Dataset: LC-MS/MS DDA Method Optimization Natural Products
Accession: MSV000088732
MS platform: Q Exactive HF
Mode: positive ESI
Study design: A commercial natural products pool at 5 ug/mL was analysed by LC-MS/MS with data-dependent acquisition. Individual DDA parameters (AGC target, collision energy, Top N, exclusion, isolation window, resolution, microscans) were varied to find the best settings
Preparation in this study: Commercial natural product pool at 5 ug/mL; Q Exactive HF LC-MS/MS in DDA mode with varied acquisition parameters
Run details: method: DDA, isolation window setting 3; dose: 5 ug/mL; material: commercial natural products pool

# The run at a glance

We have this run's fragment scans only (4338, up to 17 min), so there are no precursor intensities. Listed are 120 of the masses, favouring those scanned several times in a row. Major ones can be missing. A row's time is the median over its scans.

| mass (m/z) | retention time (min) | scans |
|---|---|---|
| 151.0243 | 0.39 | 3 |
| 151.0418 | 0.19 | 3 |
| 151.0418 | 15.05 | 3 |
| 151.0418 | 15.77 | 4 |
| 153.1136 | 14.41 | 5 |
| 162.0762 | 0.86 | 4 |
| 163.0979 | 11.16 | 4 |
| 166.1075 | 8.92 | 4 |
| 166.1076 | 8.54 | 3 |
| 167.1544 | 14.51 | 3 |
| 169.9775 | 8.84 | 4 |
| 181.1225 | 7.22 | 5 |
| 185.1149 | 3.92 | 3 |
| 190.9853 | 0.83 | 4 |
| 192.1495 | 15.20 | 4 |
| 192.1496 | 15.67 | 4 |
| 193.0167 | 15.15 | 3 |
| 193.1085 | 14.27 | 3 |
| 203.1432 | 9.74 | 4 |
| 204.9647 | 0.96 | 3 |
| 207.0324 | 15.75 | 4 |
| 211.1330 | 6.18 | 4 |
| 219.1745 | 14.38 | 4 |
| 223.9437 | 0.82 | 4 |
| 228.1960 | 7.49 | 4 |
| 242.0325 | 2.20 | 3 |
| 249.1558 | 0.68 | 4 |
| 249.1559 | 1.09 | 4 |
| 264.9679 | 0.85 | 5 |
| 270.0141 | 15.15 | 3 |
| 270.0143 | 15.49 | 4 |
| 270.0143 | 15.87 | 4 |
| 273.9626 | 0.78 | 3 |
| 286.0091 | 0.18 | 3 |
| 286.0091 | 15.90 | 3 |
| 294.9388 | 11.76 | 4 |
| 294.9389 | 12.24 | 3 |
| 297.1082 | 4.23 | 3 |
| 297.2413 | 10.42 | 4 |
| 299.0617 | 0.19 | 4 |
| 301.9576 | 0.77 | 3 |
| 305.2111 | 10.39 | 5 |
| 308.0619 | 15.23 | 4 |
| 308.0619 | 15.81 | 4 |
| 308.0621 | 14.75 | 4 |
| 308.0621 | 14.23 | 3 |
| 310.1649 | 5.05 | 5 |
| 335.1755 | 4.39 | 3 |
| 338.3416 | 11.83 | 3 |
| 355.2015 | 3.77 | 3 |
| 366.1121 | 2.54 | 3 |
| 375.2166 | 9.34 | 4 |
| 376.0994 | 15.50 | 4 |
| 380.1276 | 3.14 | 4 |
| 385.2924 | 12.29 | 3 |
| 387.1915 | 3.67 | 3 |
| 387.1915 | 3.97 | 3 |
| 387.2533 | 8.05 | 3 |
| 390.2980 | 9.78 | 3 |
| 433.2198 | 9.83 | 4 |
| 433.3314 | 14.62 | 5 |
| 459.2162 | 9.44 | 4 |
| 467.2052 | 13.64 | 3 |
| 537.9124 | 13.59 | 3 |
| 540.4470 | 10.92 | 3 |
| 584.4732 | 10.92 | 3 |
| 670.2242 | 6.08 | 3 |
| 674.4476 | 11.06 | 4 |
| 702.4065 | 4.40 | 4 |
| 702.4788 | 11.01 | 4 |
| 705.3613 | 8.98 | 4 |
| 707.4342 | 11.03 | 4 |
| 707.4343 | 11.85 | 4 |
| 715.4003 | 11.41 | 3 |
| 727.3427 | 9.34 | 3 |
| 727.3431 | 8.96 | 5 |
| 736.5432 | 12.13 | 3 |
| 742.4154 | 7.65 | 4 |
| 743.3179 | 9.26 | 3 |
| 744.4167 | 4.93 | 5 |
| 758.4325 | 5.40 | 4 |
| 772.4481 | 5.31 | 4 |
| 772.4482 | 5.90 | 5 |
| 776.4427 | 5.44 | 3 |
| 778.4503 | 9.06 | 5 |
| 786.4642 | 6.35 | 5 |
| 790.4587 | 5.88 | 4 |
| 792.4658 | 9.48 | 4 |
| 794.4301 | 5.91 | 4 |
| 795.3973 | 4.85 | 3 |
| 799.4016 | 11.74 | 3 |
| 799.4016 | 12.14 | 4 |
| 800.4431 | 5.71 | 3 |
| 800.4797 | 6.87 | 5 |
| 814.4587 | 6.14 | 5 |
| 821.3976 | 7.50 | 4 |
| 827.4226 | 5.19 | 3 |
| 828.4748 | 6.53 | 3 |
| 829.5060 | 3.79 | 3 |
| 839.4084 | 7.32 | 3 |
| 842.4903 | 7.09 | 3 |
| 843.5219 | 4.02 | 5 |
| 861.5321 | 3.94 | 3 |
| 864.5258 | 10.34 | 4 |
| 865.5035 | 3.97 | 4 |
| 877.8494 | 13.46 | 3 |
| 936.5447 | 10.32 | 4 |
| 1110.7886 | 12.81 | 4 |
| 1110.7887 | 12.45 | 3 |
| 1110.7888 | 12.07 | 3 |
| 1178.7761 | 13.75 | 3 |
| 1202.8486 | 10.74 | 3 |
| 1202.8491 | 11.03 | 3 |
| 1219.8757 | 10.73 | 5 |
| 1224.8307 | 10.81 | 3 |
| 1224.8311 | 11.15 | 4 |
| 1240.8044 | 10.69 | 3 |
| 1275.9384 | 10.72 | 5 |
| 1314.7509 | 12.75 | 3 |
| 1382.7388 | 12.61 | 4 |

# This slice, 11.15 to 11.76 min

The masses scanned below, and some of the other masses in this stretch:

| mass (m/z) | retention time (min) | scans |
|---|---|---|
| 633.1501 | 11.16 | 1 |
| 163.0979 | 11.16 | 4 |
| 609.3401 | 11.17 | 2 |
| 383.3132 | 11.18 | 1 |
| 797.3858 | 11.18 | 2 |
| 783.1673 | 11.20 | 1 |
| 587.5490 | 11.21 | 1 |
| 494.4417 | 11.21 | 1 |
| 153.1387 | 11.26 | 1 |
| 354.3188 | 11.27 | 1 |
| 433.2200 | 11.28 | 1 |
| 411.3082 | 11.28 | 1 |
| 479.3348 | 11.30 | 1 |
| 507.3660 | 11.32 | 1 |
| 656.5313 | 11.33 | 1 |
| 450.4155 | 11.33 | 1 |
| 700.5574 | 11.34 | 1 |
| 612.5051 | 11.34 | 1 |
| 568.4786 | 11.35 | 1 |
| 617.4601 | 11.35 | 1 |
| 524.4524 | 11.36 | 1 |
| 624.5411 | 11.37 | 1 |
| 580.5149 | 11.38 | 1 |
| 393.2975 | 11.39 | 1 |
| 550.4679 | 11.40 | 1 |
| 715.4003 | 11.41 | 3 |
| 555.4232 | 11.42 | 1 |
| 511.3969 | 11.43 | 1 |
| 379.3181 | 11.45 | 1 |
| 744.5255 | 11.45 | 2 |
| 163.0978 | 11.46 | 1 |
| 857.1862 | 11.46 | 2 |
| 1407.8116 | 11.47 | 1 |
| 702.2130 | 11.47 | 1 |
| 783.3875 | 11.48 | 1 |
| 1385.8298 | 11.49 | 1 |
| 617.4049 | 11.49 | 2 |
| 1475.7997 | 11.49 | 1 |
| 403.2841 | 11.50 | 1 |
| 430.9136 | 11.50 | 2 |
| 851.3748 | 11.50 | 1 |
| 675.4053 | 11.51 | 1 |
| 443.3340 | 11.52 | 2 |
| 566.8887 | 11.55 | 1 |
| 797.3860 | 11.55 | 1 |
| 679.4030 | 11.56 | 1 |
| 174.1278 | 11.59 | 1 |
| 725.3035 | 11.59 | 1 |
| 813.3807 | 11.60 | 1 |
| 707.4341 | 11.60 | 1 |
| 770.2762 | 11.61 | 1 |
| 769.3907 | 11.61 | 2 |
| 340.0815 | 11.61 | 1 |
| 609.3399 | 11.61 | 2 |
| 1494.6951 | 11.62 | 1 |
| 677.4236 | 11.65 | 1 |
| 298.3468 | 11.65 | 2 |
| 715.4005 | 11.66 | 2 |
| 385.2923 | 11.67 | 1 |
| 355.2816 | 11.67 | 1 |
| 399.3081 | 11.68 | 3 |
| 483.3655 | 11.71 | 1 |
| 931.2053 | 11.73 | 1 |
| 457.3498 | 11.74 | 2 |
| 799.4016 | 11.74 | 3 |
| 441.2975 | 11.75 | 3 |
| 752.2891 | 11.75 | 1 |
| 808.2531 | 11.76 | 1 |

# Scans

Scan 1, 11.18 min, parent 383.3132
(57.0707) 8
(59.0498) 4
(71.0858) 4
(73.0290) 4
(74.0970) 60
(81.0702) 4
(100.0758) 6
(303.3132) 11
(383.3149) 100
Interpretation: Low-mass fragments fit 100.0758 C5H10NO+, 81.0702 C6H9+, 74.0970 C4H12N+, 71.0858 C5H11+.

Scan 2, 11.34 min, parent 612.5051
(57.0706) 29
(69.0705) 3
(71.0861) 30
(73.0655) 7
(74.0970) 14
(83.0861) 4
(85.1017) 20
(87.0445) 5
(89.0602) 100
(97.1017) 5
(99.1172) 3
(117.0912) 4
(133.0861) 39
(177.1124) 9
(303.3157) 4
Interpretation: Tentatively CCCCCCCCCCCCOCCOCCOCCOCCOCCOCCOCCOCCOCCCC or a related isomer (C32H66O9, [M+NH4]+). Likely class: Organooxygen compounds.
Annotated peaks:
97.1017 C7H13+
87.0445 C4H7O2+
85.1017 C6H13+
83.0861 C6H11+
73.0655 C4H9O+
71.0861 C5H11+
57.0706 C4H9+

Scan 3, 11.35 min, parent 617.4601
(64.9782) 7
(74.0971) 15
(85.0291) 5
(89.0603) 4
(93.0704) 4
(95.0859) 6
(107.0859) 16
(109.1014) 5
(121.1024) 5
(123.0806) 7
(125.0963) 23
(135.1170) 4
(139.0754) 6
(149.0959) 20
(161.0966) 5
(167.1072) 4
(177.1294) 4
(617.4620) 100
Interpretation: Comes out with scan 2, and the two masses fit one molecule, C32H66O9, as [M+NH4]+ there and [M+Na]+ here. That would make the ion C32H66NaO9+.
Annotated peaks:
617.4620 C32H66NaO9+ precursor
167.1072 C10H15O2+
161.0966 C11H13O+
149.0959 C10H13O+
139.0754 C8H11O2+
135.1170 C10H15+
125.0963 C8H13O+
123.0806 C8H11O+
121.1024 C9H13+
109.1014 C8H13+
107.0859 C8H11+
95.0859 C7H11+
93.0704 C7H9+
85.0291 C4H5O2+

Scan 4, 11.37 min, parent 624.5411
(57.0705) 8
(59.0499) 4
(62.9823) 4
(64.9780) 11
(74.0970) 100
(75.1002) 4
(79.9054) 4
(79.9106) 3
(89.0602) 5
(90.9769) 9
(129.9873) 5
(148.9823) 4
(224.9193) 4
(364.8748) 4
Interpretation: Low-mass fragments fit 89.0602 C4H9O2+, 74.0970 C4H12N+.

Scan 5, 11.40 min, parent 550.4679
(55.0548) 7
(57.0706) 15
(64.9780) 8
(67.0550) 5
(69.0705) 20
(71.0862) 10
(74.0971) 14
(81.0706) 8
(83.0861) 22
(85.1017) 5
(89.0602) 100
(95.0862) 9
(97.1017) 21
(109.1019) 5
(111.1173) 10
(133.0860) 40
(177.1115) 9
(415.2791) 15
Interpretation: Tentatively CCCCCCCCC=CCCCCCCCCOCCOCCOCCOCCOCCOCCO or a related isomer (C30H60O7, [M+NH4]+). Likely class: Organooxygen compounds.
Annotated peaks:
111.1173 C8H15+
109.1019 C8H13+
97.1017 C7H13+
95.0862 C7H11+
85.1017 C6H13+
83.0861 C6H11+
81.0706 C6H9+
71.0862 C5H11+
69.0705 C5H9+
67.0550 C5H7+
57.0706 C4H9+
55.0548 C4H7+

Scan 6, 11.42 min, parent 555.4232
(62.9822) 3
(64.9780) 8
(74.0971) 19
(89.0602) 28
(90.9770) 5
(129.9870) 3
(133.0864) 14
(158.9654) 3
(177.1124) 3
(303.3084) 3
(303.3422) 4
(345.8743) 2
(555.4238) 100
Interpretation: Elutes with scan 5, and together they fit one molecule, C30H60O7, as [M+NH4]+ there and [M+Na]+ here. Tentatively CCCCCCCCC=CCCCCCCCCOCCOCCOCCOCCOCCOCCO or a related isomer (C30H60O7, [M+Na]+). Likely class: Organooxygen compounds. Another ion of the same compound would help confirm this.

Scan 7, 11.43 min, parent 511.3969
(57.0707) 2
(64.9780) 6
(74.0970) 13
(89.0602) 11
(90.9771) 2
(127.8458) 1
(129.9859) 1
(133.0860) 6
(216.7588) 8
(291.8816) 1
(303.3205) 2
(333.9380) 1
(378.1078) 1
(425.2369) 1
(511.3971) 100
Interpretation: Tentative composition C28H56NaO6+. Another ion of the same compound would help confirm this.

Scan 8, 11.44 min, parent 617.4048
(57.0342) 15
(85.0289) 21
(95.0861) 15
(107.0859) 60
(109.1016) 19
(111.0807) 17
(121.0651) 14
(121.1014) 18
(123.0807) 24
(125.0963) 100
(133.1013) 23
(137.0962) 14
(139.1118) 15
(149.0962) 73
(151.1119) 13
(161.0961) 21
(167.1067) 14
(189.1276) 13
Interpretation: Tentative composition C36H57O8+.
Annotated peaks:
189.1276 C13H17O+
167.1067 C10H15O2+
161.0961 C11H13O+
151.1119 C10H15O+
149.0962 C10H13O+
139.1118 C9H15O+
137.0962 C9H13O+
133.1013 C10H13+
125.0963 C8H13O+
123.0807 C8H11O+
121.1014 C9H13+
121.0651 C8H9O+
111.0807 C7H11O+
109.1016 C8H13+
107.0859 C8H11+
95.0861 C7H11+
85.0289 C4H5O2+
57.0342 C3H5O+

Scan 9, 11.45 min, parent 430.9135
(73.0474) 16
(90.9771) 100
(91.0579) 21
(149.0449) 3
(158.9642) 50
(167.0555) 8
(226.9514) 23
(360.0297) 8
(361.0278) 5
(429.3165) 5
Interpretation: Reads as salt cluster ion.

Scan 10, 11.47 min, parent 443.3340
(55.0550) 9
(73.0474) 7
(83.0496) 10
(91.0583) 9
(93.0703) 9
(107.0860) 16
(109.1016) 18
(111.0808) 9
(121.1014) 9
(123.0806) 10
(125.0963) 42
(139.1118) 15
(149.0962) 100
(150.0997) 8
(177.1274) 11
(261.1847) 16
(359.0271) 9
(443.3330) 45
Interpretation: Low-mass fragments fit 149.0962 C10H13O+, 139.1118 C9H15O+, 125.0963 C8H13O+, 123.0806 C8H11O+, 121.1014 C9H13+, 111.0808 C7H11O+, 109.1016 C8H13+, 107.0860 C8H11+, 93.0703 C7H9+, 83.0496 C5H7O+.

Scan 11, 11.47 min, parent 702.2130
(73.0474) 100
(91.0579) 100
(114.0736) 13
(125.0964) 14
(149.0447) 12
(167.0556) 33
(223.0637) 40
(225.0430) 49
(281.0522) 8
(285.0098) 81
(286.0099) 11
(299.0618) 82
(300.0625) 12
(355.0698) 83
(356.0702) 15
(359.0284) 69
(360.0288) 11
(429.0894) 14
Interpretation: Reads as siloxane background ion.

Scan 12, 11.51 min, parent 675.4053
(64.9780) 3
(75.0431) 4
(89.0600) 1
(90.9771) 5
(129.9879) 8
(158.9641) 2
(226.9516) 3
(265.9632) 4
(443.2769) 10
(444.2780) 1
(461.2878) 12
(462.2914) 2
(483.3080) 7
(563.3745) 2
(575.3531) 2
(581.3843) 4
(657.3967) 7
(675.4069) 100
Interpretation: Likely formula C36H60O10 ([M+Na]+, ion C36H60NaO10+). This scan alone may not settle the call.
Annotated peaks:
675.4069 C36H60NaO10+ precursor
657.3967 C36H58NaO9+ (loss of H2O)
581.3843 C36H53O6+
483.3080 C28H44NaO5+ (loss of C8H16O5)
461.2878 C25H42NaO6+
443.2769 C25H40NaO5+
Ranked candidates for C36H60O10 [M+Na]+:
CCC1(C2OC(C3OC(C)(O)C(C)CC3C)CC2C)C=CC(C2(C)CCC3(CC(O)C(C)C(C(C)C(OC)C(C)C(=O)O)O3)O2)O1 (in silico): 0.11
CCC12CCC(O1)C1(C)CCC3(CC(O)C(C)C(O3)C(C)C(OC)C(C)C(=O)OCC3(O)OC(C(C)CC3C)C3CC(C)C2O3)O1: 0.06
none of these: 0.83

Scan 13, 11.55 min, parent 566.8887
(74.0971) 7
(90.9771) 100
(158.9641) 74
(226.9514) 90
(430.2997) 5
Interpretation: Reads as salt cluster ion.

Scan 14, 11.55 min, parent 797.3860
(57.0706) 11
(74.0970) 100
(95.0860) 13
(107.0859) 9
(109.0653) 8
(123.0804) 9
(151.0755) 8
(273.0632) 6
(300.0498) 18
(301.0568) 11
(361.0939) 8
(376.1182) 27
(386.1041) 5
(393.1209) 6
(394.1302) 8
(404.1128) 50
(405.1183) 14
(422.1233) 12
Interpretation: Tentative composition C42H57N2O13+. This scan alone may not settle the call.
Annotated peaks:
422.1233 C23H20NO7+
404.1128 C23H18NO6+
394.1302 C22H20NO6+
386.1041 C23H16NO5+
376.1182 C22H18NO5+
301.0568 C12H13O9+
151.0755 C9H11O2+
123.0804 C8H11O+
109.0653 C7H9O+
107.0859 C8H11+
95.0860 C7H11+
74.0970 C4H12N+
57.0706 C4H9+

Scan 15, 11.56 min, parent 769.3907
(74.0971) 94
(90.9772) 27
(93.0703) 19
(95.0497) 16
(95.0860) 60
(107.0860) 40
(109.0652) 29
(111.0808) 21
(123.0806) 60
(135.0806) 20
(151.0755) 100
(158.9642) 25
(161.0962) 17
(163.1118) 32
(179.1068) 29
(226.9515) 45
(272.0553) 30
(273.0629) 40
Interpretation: Likely formula C41H56N2O12 ([M+H]+, ion C41H57N2O12+).
Annotated peaks:
273.0629 C14H11NO5+•
272.0553 C14H10NO5+
179.1068 C11H15O2+
163.1118 C11H15O+
161.0962 C11H13O+
151.0755 C9H11O2+
135.0806 C9H11O+
123.0806 C8H11O+
111.0808 C7H11O+
109.0652 C7H9O+
107.0860 C8H11+
95.0860 C7H11+
95.0497 C6H7O+
93.0703 C7H9+
74.0971 C4H12N+
Ranked candidates for C41H56N2O12 [M+H]+:
CCN(CC)C(=O)COc1cc2c(O)c3c(O)c(C)c4c(c13)C(=O)C(C)(OC=CC(OC)C(C)C(O)C(C)C(O)C(C)C(O)C(C)C=CC=C(C)C(=O)N2)O4: 0.29
CCCNCc1c2c(O)c3c(O)c(C)c4c(c3c1O)C(=O)C(C)(OC=CC(OC)C(C)C(OC(C)=O)C(C)C(O)C(C)C(O)C(C)C=CC=C(C)C(=O)N2)O4: 0.07
none of these: 0.64

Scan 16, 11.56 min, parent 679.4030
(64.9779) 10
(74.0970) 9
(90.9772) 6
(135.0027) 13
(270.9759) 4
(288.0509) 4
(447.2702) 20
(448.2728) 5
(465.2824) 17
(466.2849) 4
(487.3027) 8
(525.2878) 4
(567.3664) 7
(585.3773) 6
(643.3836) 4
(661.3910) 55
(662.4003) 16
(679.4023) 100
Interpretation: The ion is C35H60NaO11+.

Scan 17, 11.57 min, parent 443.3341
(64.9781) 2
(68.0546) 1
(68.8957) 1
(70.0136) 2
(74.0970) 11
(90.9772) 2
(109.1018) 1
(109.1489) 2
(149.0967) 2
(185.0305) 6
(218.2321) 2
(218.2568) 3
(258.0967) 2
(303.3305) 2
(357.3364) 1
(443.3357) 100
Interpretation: Low-mass fragments fit 149.0967 C10H13O+, 109.1018 C8H13+, 74.0970 C4H12N+.

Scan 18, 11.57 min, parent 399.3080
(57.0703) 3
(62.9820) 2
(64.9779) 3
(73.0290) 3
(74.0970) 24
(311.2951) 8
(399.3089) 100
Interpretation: Low-mass fragments fit 74.0970 C4H12N+, 73.0290 C3H5O2+, 57.0703 C4H9+.

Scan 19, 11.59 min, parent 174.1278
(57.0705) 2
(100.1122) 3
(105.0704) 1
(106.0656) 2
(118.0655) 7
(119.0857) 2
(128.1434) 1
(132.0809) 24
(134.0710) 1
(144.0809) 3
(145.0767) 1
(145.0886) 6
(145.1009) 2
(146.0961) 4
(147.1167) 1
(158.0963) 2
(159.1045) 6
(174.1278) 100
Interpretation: Likely 2,2,4-Trimethyl-1,2-dihydroquinoline, CC1=CC(C)(C)Nc2ccccc21 or a close isomer (C12H15N, [M+H]+). Likely class: Quinolines and derivatives.
Annotated peaks:
174.1278 C12H16N+ precursor
159.1045 C11H13N+•
158.0963 C11H12N+ (loss of CH4)
147.1167 C11H15+ (loss of HCN)
146.0961 C10H12N+ (loss of C2H4)
145.1009 C11H13+ (loss of CH3N)
145.0886 C10H11N+•
144.0809 C10H10N+ (loss of C2H6)
132.0809 C9H10N+ (loss of C3H6)
119.0857 C9H11+ (loss of C3H5N)
118.0655 C8H8N+ (loss of C4H8)
106.0656 C7H8N+ (loss of C5H8)
105.0704 C8H9+ (loss of C4H7N)
57.0705 C4H9+ (loss of C8H7N)
Ranked candidates for C12H15N [M+H]+:
2,2,4-Trimethyl-1,2-dihydroquinoline, CC1=CC(C)(C)Nc2ccccc21: 0.46
none of these: 0.54

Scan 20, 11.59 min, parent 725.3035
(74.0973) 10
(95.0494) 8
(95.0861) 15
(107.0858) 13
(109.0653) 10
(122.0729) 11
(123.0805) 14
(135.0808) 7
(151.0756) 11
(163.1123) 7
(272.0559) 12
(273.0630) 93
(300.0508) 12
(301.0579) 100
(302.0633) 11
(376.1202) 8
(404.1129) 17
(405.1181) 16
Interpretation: Low-mass fragments fit 163.1123 C11H15O+, 151.0756 C9H11O2+, 135.0808 C9H11O+, 123.0805 C8H11O+, 109.0653 C7H9O+, 107.0858 C8H11+, 95.0861 C7H11+, 95.0494 C6H7O+.

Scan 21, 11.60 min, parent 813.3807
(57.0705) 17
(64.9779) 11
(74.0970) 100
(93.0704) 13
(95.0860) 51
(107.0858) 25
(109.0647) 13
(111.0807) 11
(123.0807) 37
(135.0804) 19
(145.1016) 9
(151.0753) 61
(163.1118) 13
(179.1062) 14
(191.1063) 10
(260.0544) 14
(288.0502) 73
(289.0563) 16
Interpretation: Likely formula C42H56N2O14 ([M+H]+, ion C42H57N2O14+).
Annotated peaks:
288.0502 C14H10NO6+
191.1063 C12H15O2+
179.1062 C11H15O2+
163.1118 C11H15O+
151.0753 C9H11O2+
145.1016 C11H13+
135.0804 C9H11O+
123.0807 C8H11O+
111.0807 C7H11O+
109.0647 C7H9O+
107.0858 C8H11+
95.0860 C7H11+
93.0704 C7H9+
74.0970 C4H12N+
57.0705 C4H9+
Ranked candidates for C42H56N2O14 [M+H]+:
COC1C=COC2(C)Oc3c(C)c(O)c4c(O)c(c(NC(=O)OCC(C)C)c(O)c4c3C2=O)NC(=O)C(C)=CC=CC(C)C(O)C(C)C(O)C(C)C(OC(C)=O)C1C: 0.06
CCCCOC(=O)Nc1c2c(O)c3c(O)c(C)c4c(c3c1O)C(=O)C(C)(OC=CC(OC)C(C)C(OC(C)=O)C(C)C(O)C(C)C(O)C(C)C=CC=C(C)C(=O)N2)O4: 0.04
CCN(CC)C(=O)Oc1c2c(O)c3c(O)c(C)c4c(c3c1O)C(=O)C(C)(OC=CC(OC)C(C)C(OC(C)=O)C(C)C(O)C(C)C(O)C(C)C=CC=C(C)C(=O)N2)O4 (in silico): 0.03
CCOCCON=Cc1c2c(O)c3c(O)c(C)c4c(c3c1O)C(=O)C(C)(OC=CC(OC)C(C)C(OC(C)=O)C(C)C(O)C(C)C(O)C(C)C=CC=C(C)C(=O)N2)O4: 0.03
none of these: 0.84

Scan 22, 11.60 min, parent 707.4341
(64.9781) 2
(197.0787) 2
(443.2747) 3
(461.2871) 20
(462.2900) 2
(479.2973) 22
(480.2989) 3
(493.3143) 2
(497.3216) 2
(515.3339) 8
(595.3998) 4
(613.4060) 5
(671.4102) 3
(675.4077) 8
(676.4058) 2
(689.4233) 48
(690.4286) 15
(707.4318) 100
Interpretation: Tentatively CCC1(C2CCC(CC)(C3OC(C4OC(O)(CO)C(C)CC4C)CC3C)O2)CCC2(CC(O)C(C)C(C(C)C(OC)C(C)C(=O)O)O2)O1 or a related isomer (C37H64O11, [M+Na]+). Likely class: Fatty Acyls.
Annotated peaks:
707.4318 C37H64NaO11+ precursor
689.4233 C37H62NaO10+ (loss of H2O)
675.4077 C36H60NaO10+ (loss of CH4O)
515.3339 C29H48NaO6+ (loss of C8H16O5)
493.3143 C26H46NaO7+
461.2871 C25H42NaO6+
Ranked candidates for C37H64O11 [M+Na]+:
CCC1(C2CCC(CC)(C3OC(C4OC(O)(CO)C(C)CC4C)CC3C)O2)CCC2(CC(O)C(C)C(C(C)C(OC)C(C)C(=O)O)O2)O1: 0.16
Kijimicin, CCC(O)C1(C)CC(C)C(O)(C2CC(C)C(C3(C)CCC(C4CCC5(O4)OC(C(C)C(OC)C(C)C(=O)O)C(C)C(OC)C5C)O3)O2)O1: 0.06
CCC1(C2OC(C3OC(O)(CO)C(C)CC3C)CC2C)CCC(C2(C)CCC3(CC(O)C(C)C(C(C)C(CCCC(=O)O)OC)O3)O2)O1: 0.06
CCC(C(=O)O)C(OC)C(C)C1OC2(CCC(C)(C3CCC(CC)(C4OC(C5OC(O)(CO)C(C)CC5C)CC4C)O3)O2)CC(O)C1C: 0.05
none of these: 0.67

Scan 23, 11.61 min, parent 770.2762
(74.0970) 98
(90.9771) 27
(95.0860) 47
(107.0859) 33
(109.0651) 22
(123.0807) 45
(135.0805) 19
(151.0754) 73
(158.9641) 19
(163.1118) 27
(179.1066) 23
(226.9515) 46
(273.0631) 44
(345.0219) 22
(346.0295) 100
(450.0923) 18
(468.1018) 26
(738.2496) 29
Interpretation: Low-mass fragments fit 163.1118 C11H15O+, 135.0805 C9H11O+, 123.0807 C8H11O+, 109.0651 C7H9O+, 107.0859 C8H11+, 95.0860 C7H11+, 74.0970 C4H12N+.

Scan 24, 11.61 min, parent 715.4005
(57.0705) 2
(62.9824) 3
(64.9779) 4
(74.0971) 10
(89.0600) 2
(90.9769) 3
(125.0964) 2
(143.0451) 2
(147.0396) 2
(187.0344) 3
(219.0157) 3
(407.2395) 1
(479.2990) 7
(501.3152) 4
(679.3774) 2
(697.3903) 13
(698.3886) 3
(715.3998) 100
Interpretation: Neutral losses: H2O to 697.3903. Low-mass fragments fit 143.0451 C5H7N2O3+, 125.0964 C8H13O+, 89.0600 C4H9O2+. Possible markers: 89.0600 (polyethylene glycol unit).

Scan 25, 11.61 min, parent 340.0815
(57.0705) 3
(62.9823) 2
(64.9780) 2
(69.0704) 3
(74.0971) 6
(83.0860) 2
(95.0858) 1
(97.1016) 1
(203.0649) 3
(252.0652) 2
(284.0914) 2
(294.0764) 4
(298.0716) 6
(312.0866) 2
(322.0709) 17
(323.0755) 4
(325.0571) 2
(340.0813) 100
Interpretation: Tentative composition C18H14NO6+.
Annotated peaks:
340.0813 C18H14NO6+ precursor
322.0709 C18H12NO5+ (loss of H2O)
312.0866 C17H14NO5+ (loss of CO)
298.0716 C16H12NO5+ (loss of C2H2O)
294.0764 C17H12NO4+ (loss of CH2O2)
284.0914 C16H14NO4+ (loss of C2O2)
252.0652 C15H10NO3+ (loss of C3H4O3)

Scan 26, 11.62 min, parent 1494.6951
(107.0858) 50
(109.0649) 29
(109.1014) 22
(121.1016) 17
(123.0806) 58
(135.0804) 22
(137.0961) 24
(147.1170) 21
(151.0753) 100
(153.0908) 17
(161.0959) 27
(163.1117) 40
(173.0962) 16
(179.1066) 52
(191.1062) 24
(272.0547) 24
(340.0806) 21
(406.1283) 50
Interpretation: Low-mass fragments fit 163.1117 C11H15O+, 161.0959 C11H13O+, 147.1170 C11H15+, 137.0961 C9H13O+, 135.0804 C9H11O+, 123.0806 C8H11O+, 121.1016 C9H13+, 109.1014 C8H13+, 109.0649 C7H9O+, 107.0858 C8H11+.

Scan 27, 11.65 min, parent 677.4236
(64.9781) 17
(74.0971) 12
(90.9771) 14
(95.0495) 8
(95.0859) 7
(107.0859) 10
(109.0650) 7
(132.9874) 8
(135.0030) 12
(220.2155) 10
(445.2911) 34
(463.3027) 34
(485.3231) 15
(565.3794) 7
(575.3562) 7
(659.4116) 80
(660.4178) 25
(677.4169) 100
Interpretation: Low-mass fragments fit 109.0650 C7H9O+, 107.0859 C8H11+, 95.0859 C7H11+, 95.0495 C6H7O+.

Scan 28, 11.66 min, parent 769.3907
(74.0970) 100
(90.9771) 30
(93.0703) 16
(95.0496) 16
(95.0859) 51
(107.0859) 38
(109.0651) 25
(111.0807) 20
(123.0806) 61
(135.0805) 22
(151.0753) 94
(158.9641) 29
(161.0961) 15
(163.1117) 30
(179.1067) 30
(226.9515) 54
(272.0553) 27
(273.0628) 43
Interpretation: Tentative composition C41H57N2O12+.
Annotated peaks:
273.0628 C14H11NO5+•
272.0553 C14H10NO5+
179.1067 C11H15O2+
163.1117 C11H15O+
161.0961 C11H13O+
151.0753 C9H11O2+
135.0805 C9H11O+
123.0806 C8H11O+
111.0807 C7H11O+
109.0651 C7H9O+
107.0859 C8H11+
95.0859 C7H11+
95.0496 C6H7O+
93.0703 C7H9+
74.0970 C4H12N+

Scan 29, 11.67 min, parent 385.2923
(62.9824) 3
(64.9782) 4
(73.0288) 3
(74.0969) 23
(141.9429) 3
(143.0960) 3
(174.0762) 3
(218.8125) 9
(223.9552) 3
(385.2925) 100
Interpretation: Low-mass fragments fit 174.0762 C7H12NO4+, 74.0969 C4H12N+, 73.0288 C3H5O2+.

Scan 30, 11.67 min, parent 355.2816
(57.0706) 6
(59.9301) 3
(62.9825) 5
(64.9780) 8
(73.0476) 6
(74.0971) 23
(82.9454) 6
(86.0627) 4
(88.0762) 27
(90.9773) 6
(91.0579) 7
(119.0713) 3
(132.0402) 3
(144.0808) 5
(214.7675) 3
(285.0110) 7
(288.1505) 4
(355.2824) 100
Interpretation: Reads as siloxane background ion. This scan alone may not settle the call.

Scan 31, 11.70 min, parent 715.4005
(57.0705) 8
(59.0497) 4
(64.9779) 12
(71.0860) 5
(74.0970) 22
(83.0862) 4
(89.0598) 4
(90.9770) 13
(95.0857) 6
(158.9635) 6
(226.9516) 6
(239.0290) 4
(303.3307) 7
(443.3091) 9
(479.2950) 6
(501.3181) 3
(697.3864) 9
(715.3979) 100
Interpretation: Low-mass fragments fit 95.0857 C7H11+, 89.0598 C4H9O2+, 83.0862 C6H11+, 74.0970 C4H12N+, 71.0860 C5H11+, 59.0497 C3H7O+. Possible markers: 89.0598 (polyethylene glycol unit).

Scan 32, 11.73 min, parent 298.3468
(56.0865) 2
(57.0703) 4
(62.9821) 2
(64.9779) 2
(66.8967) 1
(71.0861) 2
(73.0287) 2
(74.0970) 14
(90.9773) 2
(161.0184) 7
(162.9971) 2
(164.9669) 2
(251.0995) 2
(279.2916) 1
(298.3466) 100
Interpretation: The ion is C20H44N+.

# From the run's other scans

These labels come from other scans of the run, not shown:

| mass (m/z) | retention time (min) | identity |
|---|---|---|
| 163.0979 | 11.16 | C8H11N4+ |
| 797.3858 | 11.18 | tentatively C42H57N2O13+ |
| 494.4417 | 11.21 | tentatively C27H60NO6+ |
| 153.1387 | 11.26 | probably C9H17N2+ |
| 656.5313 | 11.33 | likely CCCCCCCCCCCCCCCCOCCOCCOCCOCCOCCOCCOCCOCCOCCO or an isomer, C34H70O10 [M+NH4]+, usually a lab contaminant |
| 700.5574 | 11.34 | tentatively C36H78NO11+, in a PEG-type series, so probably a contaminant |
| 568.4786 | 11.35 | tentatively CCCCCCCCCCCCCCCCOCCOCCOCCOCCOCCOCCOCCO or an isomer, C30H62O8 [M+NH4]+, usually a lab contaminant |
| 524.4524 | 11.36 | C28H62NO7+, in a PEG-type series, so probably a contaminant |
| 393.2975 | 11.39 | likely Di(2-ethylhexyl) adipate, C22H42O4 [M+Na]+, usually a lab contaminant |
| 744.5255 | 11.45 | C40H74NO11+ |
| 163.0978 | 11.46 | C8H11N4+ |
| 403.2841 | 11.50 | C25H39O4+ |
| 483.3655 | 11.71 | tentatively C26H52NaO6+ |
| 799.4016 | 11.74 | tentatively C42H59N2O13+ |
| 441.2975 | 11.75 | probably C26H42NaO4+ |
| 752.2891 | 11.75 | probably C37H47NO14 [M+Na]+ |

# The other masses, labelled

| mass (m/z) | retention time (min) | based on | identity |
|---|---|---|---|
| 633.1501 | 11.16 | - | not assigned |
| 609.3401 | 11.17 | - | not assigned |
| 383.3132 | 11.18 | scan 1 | not assigned |
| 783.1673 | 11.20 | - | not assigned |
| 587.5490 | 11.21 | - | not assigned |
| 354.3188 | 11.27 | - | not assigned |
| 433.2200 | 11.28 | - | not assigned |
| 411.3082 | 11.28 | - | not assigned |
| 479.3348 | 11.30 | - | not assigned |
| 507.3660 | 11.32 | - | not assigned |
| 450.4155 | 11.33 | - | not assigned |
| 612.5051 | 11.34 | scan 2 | tentatively CCCCCCCCCCCCOCCOCCOCCOCCOCCOCCOCCOCCOCCCC or an isomer, C32H66O9 [M+NH4]+, usually a lab contaminant |
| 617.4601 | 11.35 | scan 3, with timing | probably [M+Na]+ of the molecule that gives 612.5051 (tentatively CCCCCCCCCCCCOCCOCCOCCOCCOCCOCCOCCOCCOCCCC or an isomer), usually a lab contaminant |
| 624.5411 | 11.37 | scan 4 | not assigned |
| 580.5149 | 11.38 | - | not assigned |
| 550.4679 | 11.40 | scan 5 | tentatively CCCCCCCCC=CCCCCCCCCOCCOCCOCCOCCOCCOCCO or an isomer, C30H60O7 [M+NH4]+, usually a lab contaminant |
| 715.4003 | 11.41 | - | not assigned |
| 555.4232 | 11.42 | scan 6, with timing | probably [M+Na]+ of the molecule that gives 550.4679 (tentatively CCCCCCCCC=CCCCCCCCCOCCOCCOCCOCCOCCOCCO or an isomer), usually a lab contaminant |
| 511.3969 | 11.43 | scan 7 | tentatively C28H56NaO6+ |
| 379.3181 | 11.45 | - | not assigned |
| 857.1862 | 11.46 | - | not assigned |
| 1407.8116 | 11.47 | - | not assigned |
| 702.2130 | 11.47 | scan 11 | probably a siloxane background ion |
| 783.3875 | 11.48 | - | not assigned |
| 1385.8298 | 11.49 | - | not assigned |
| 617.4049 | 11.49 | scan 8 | tentatively C36H57O8+ |
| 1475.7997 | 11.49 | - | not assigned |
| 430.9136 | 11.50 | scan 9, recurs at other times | probably a salt cluster ion (perhaps background, or a peak's tail) |
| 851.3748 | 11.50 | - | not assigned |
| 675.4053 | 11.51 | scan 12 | probably C36H60O10 [M+Na]+ |
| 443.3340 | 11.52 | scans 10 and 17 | not assigned |
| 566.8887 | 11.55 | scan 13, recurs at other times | probably a salt cluster ion (perhaps background, or a peak's tail) |
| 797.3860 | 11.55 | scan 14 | tentatively C42H57N2O13+ |
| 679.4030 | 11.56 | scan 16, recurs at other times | probably C35H60NaO11+ (perhaps background, or a peak's tail) |
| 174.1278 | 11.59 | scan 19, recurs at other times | likely 2,2,4-Trimethyl-1,2-dihydroquinoline or an isomer, C12H15N [M+H]+, usually a lab contaminant (perhaps background, or a peak's tail) |
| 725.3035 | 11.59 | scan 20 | not assigned |
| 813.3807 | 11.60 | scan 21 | probably C42H56N2O14 [M+H]+ |
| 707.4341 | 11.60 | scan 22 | tentatively CCC1(C2CCC(CC)(C3OC(C4OC(O)(CO)C(C)CC4C)CC3C)O2)CCC2(CC(O)C(C)C(C(C)C(OC)C(C)C(=O)O)O2)O1 or an isomer, C37H64O11 [M+Na]+ |
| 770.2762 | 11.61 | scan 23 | not assigned |
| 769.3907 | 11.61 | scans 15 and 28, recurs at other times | probably C41H56N2O12 [M+H]+ (perhaps background, or a peak's tail) |
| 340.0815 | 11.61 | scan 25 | tentatively C18H14NO6+ |
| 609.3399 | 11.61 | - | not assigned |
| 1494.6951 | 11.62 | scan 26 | not assigned |
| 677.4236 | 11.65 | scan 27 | not assigned |
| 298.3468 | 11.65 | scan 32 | probably C20H44N+ |
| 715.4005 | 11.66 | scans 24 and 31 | not assigned |
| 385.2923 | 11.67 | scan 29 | not assigned |
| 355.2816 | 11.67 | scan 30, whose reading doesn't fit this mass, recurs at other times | not assigned (perhaps background, or a peak's tail) |
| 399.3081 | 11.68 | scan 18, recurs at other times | not assigned (perhaps background, or a peak's tail) |
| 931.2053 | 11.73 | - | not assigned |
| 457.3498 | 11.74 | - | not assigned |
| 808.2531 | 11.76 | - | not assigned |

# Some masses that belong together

- At 11.34 min, 2 masses probably come from one molecule, tentatively CCCCCCCCCCCCOCCOCCOCCOCCOCCOCCOCCOCCOCCCC or an isomer (C32H66O9), usually a lab contaminant: 612.5051 [M+NH4]+ and 617.4601 [M+Na]+.
- At 11.40 min, 2 masses probably come from one molecule, tentatively CCCCCCCCC=CCCCCCCCCOCCOCCOCCOCCOCCOCCO or an isomer (C30H60O7), usually a lab contaminant: 550.4679 [M+NH4]+ and 555.4232 [M+Na]+.